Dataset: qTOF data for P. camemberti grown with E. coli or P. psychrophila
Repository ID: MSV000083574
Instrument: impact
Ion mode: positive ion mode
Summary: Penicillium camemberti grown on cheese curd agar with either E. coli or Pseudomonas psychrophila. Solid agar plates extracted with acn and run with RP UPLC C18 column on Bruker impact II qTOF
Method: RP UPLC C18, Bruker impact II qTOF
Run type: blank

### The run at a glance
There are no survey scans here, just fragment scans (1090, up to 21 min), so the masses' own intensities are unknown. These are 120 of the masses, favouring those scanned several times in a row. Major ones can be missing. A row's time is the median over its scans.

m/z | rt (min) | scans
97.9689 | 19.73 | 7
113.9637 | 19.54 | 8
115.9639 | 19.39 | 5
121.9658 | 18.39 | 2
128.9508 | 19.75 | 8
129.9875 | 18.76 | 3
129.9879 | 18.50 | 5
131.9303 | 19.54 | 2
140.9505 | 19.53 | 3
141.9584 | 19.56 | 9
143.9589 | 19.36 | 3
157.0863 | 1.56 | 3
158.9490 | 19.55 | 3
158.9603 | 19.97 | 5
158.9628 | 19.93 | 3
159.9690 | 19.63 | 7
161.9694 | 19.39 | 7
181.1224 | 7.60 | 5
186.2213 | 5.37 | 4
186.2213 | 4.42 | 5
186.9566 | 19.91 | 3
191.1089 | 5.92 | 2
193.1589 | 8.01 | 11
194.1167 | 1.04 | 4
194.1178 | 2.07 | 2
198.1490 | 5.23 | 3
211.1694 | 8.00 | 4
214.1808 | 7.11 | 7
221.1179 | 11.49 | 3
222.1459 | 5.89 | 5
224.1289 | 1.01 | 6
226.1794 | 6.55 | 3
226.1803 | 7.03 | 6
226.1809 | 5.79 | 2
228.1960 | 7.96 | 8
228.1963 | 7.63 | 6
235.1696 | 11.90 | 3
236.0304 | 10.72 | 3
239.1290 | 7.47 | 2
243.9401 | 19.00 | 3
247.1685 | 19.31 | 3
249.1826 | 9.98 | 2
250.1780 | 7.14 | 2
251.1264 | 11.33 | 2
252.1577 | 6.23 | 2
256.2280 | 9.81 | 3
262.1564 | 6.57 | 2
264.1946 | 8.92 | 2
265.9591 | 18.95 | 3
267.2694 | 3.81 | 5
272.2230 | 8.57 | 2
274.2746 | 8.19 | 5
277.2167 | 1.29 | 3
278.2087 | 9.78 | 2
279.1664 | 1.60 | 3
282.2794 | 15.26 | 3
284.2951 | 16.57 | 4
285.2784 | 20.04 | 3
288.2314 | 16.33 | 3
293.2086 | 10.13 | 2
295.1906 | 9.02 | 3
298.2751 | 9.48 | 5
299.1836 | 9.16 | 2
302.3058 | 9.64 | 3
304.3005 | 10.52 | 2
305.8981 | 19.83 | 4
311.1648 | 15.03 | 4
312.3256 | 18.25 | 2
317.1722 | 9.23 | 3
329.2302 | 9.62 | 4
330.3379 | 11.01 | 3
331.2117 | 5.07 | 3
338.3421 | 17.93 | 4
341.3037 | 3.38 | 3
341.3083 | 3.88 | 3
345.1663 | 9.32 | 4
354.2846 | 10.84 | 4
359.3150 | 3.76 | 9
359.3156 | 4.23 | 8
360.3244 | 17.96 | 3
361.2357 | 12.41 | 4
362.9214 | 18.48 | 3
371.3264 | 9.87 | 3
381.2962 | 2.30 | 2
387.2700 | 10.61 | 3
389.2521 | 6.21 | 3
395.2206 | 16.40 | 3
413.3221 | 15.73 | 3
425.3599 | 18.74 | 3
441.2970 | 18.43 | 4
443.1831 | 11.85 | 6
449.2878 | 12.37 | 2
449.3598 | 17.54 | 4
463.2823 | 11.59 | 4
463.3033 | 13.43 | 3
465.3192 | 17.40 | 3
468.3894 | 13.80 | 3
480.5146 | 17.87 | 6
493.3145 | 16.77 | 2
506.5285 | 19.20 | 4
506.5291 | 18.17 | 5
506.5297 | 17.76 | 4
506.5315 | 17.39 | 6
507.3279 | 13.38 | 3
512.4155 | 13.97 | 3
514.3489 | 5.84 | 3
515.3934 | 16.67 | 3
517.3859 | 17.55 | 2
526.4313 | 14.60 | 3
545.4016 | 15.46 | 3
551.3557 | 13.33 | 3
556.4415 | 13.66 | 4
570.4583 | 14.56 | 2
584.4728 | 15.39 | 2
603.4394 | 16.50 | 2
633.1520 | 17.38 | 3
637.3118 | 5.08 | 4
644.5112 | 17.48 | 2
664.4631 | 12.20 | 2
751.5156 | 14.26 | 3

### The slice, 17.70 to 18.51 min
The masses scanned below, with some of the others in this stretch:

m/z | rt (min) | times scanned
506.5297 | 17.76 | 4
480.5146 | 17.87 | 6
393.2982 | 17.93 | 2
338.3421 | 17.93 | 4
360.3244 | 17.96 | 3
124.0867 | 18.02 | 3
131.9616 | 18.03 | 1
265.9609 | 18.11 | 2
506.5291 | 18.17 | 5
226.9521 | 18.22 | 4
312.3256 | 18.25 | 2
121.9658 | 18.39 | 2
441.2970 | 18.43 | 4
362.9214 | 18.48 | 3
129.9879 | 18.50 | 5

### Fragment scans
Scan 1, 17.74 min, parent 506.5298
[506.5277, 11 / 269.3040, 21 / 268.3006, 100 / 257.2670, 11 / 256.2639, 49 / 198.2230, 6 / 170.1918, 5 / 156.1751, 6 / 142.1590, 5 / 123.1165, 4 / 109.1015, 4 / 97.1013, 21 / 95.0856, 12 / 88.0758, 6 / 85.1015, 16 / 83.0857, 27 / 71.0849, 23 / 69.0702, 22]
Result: Ion formula C34H68NO+; adduct and structure open. Class: Fatty Acyls.
Peak formulas, by exact mass:
69.0702 = C5H9+
71.0849 = C5H11+
83.0857 = C6H11+
85.1015 = C6H13+
88.0758 = C4H10NO+
95.0856 = C7H11+
97.1013 = C7H13+
109.1015 = C8H13+
123.1165 = C9H15+
142.1590 = C9H20N+
156.1751 = C10H22N+
256.2639 = C16H34NO+
268.3006 = C18H38N+
506.5277 = C34H68NO+ precursor

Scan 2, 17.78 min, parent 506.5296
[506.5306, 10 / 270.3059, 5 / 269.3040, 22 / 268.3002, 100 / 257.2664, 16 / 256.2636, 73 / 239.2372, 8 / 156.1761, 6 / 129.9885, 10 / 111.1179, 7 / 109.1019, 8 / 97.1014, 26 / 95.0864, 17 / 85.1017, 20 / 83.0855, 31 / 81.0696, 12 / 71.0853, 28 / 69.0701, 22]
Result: Ion formula C34H68NO+; adduct and structure open. Class: Fatty Acyls.
Peak formulas, by exact mass:
69.0701 = C5H9+
71.0853 = C5H11+
81.0696 = C6H9+
83.0855 = C6H11+
85.1017 = C6H13+
95.0864 = C7H11+
97.1014 = C7H13+
109.1019 = C8H13+
111.1179 = C8H15+
239.2372 = C16H31O+
256.2636 = C16H34NO+
268.3002 = C18H38N+
506.5306 = C34H68NO+ precursor

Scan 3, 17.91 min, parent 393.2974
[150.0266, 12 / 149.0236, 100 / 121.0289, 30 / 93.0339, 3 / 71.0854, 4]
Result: Ion C22H42NaO4+, likely [M+Na]+ of C22H42O4; structure open.

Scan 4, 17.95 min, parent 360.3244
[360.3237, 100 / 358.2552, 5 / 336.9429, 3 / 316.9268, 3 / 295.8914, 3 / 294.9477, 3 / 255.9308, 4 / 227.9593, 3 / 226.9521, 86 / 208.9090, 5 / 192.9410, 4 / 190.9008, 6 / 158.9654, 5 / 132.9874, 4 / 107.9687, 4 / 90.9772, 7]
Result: Ion formula probably C22H43NNaO+. This ion alone may not settle the call.

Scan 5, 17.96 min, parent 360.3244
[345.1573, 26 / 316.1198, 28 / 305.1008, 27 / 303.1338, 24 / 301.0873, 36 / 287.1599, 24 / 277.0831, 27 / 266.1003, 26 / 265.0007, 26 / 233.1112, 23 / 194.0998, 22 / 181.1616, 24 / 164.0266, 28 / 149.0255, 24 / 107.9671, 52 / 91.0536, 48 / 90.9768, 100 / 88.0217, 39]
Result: Ion formula probably C22H43NNaO+. This ion alone may not settle the call. Some main peaks are unassigned, so the spectrum may be mixed.

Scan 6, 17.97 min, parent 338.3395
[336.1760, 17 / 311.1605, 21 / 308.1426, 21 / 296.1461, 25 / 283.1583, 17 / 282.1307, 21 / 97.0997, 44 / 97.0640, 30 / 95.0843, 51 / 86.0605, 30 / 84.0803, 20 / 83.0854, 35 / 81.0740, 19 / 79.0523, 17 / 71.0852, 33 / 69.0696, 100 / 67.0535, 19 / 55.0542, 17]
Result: Ion formula probably C22H44NO+. This scan alone may not settle the call. Some main peaks are unassigned, so the spectrum may be mixed.

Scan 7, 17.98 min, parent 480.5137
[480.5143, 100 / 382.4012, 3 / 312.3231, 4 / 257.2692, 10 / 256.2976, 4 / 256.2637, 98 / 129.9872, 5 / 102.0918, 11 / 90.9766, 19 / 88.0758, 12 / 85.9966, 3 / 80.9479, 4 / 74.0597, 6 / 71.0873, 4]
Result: Ion C32H66NO+, likely [M+H]+ of C32H65NO; structure open.
Peak formulas, by exact mass:
74.0597 = C3H8NO+
88.0758 = C4H10NO+
102.0918 = C5H12NO+
256.2637 = C16H34NO+
480.5143 = C32H66NO+ precursor
Possible structures for C32H65NO [M+H]+ (probability):
N-hexadecylhexadecanamide, CCCCCCCCCCCCCCCCNC(=O)CCCCCCCCCCCCCCC, p=0.45
other, p=0.55

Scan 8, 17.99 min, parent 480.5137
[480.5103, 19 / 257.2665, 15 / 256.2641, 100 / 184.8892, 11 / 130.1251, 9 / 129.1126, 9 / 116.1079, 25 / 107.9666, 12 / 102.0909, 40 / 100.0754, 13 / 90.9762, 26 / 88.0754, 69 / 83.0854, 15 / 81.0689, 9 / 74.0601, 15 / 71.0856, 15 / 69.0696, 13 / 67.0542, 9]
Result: Ion C32H66NO+, likely [M+H]+ of C32H65NO; structure open.
Peak formulas, by exact mass:
67.0542 = C5H7+
69.0696 = C5H9+
71.0856 = C5H11+
74.0601 = C3H8NO+
83.0854 = C6H11+
88.0754 = C4H10NO+
100.0754 = C5H10NO+
102.0909 = C5H12NO+
116.1079 = C6H14NO+
256.2641 = C16H34NO+
480.5103 = C32H66NO+ precursor
Possible structures for C32H65NO [M+H]+ (probability):
N-hexadecylhexadecanamide, CCCCCCCCCCCCCCCCNC(=O)CCCCCCCCCCCCCCC, p=0.29
N-octadecyltetradecanamide, CCCCCCCCCCCCCCCCCCNC(=O)CCCCCCCCCCCCC, p=0.03
other, p=0.68

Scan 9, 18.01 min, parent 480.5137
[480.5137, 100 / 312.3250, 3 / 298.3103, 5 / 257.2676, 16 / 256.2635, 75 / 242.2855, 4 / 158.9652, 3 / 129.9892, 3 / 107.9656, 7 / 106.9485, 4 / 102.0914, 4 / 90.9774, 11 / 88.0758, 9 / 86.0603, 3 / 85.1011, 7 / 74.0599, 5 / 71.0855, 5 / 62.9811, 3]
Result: Ion C32H66NO+, likely [M+H]+ of C32H65NO; structure open.
Peak formulas, by exact mass:
71.0855 = C5H11+
74.0599 = C3H8NO+
85.1011 = C6H13+
88.0758 = C4H10NO+
102.0914 = C5H12NO+
242.2855 = C16H36N+
256.2635 = C16H34NO+
298.3103 = C19H40NO+
480.5137 = C32H66NO+ precursor
Possible structures for C32H65NO [M+H]+ (probability):
N-hexadecylhexadecanamide, CCCCCCCCCCCCCCCCNC(=O)CCCCCCCCCCCCCCC, p=0.45
other, p=0.55

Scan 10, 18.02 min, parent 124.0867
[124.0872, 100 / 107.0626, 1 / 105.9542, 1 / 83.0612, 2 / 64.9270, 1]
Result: Ion formula probably C6H10N3+.

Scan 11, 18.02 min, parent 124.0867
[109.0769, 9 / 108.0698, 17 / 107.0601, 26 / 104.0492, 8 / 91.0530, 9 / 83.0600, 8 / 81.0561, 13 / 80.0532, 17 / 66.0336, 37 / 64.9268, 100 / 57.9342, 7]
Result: Ion C6H10N3+, likely [M+H]+ of C6H9N3; structure open. Some main peaks are unassigned, so the spectrum may be mixed.

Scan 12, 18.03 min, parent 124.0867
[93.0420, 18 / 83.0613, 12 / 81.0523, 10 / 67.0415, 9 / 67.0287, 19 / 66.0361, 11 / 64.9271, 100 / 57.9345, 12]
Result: Ion C6H10N3+, likely [M+H]+ of C6H9N3; structure open. Some main peaks are unassigned, so the spectrum may be mixed.

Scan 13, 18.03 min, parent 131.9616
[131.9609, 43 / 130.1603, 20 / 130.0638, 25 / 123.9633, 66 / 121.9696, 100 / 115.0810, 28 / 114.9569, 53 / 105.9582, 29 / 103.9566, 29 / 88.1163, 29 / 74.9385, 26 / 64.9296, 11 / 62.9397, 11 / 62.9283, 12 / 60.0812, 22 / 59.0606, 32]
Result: Likely inorganic or metal-containing ion.

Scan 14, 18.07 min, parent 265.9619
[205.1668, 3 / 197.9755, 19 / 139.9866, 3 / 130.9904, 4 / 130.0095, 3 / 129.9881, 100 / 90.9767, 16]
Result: Likely inorganic or metal-containing ion.

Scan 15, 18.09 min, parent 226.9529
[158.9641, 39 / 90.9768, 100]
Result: Likely salt cluster ion.

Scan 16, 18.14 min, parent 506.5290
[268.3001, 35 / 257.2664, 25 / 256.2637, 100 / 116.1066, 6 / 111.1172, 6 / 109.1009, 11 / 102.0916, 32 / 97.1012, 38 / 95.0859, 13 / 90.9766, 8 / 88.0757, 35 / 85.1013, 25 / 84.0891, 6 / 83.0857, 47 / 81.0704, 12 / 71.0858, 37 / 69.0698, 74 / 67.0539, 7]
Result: Ion C34H68NO+, likely [M+H]+ of C34H67NO; structure open.
Peak formulas, by exact mass:
67.0539 = C5H7+
69.0698 = C5H9+
71.0858 = C5H11+
81.0704 = C6H9+
83.0857 = C6H11+
85.1013 = C6H13+
88.0757 = C4H10NO+
95.0859 = C7H11+
97.1012 = C7H13+
102.0916 = C5H12NO+
109.1009 = C8H13+
111.1172 = C8H15+
116.1066 = C6H14NO+
256.2637 = C16H34NO+
268.3001 = C18H38N+
Possible structures for C34H67NO [M+H]+ (probability):
N-[(Z)-octadec-9-enyl]hexadecanamide, CCCCCCCCC=CCCCCCCCCNC(=O)CCCCCCCCCCCCCCC, p=0.29
other, p=0.71

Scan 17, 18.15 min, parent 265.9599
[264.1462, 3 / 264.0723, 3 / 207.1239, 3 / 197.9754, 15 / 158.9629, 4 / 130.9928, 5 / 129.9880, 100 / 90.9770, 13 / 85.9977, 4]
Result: Likely inorganic or metal-containing ion.

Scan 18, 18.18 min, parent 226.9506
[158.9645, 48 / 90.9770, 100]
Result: Likely salt cluster ion. This scan alone may not settle the call.

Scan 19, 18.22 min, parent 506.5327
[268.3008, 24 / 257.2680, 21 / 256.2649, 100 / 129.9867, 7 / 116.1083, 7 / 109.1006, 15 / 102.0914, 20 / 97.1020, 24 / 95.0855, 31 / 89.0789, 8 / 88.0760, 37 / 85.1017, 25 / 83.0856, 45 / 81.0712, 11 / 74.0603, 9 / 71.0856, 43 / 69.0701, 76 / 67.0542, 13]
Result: Ion formula C34H68NO+; adduct and structure open.
Peak formulas, by exact mass:
67.0542 = C5H7+
69.0701 = C5H9+
71.0856 = C5H11+
74.0603 = C3H8NO+
83.0856 = C6H11+
85.1017 = C6H13+
88.0760 = C4H10NO+
95.0855 = C7H11+
97.1020 = C7H13+
102.0914 = C5H12NO+
109.1006 = C8H13+
268.3008 = C18H38N+

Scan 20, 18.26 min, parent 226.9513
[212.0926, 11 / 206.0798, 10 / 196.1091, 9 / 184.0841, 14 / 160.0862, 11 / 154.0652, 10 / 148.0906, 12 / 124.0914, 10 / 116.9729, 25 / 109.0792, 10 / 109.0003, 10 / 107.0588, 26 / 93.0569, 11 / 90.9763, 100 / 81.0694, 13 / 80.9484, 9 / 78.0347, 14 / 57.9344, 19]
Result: Likely salt cluster ion. This scan alone may not settle the call.

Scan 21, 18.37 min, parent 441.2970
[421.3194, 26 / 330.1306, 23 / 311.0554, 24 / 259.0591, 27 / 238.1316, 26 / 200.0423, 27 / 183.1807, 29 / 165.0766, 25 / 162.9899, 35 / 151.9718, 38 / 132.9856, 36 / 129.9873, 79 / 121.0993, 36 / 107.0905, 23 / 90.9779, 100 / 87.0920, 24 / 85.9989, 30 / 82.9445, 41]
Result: Ion formula probably C26H42NaO4+. Some main peaks are unassigned, so the spectrum may be mixed.

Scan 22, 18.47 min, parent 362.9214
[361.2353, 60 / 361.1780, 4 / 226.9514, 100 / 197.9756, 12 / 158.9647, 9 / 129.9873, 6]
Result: Likely inorganic or metal-containing ion.

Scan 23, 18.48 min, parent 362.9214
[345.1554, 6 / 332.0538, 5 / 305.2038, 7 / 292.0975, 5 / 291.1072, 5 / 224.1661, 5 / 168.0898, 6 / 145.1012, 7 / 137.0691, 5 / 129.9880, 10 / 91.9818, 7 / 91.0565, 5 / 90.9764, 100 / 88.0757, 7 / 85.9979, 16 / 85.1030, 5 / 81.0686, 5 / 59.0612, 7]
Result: Likely inorganic or metal-containing ion. This scan alone may not settle the call.

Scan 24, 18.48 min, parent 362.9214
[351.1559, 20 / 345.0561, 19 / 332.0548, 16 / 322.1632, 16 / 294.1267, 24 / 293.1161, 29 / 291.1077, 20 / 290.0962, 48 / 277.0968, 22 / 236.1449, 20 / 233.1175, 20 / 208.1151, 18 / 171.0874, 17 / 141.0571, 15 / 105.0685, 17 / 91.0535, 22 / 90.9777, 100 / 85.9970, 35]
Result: Likely inorganic or metal-containing ion. This scan alone may not settle the call.

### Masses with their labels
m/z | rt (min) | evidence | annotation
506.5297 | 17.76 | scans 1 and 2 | C34H68NO+
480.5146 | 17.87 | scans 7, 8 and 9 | probably C32H65NO [M+H]+
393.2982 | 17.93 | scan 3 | probably C22H42O4 [M+Na]+
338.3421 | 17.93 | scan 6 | tentatively C22H44NO+ (the spectrum may be mixed)
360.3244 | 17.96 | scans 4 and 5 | tentatively C22H43NNaO+
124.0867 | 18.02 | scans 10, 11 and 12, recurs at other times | probably C6H9N3 [M+H]+ (the spectrum may be mixed) (perhaps background, or a peak's tail)
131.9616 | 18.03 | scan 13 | probably an inorganic or metal-containing ion
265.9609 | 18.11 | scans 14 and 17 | probably an inorganic or metal-containing ion
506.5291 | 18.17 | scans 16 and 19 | probably C34H67NO [M+H]+
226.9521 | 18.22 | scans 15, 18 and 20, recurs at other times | probably a salt cluster ion (perhaps background, or a peak's tail)
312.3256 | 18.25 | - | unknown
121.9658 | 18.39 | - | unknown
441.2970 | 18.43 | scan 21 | tentatively C26H42NaO4+ (the spectrum may be mixed)
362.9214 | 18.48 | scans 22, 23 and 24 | probably an inorganic or metal-containing ion
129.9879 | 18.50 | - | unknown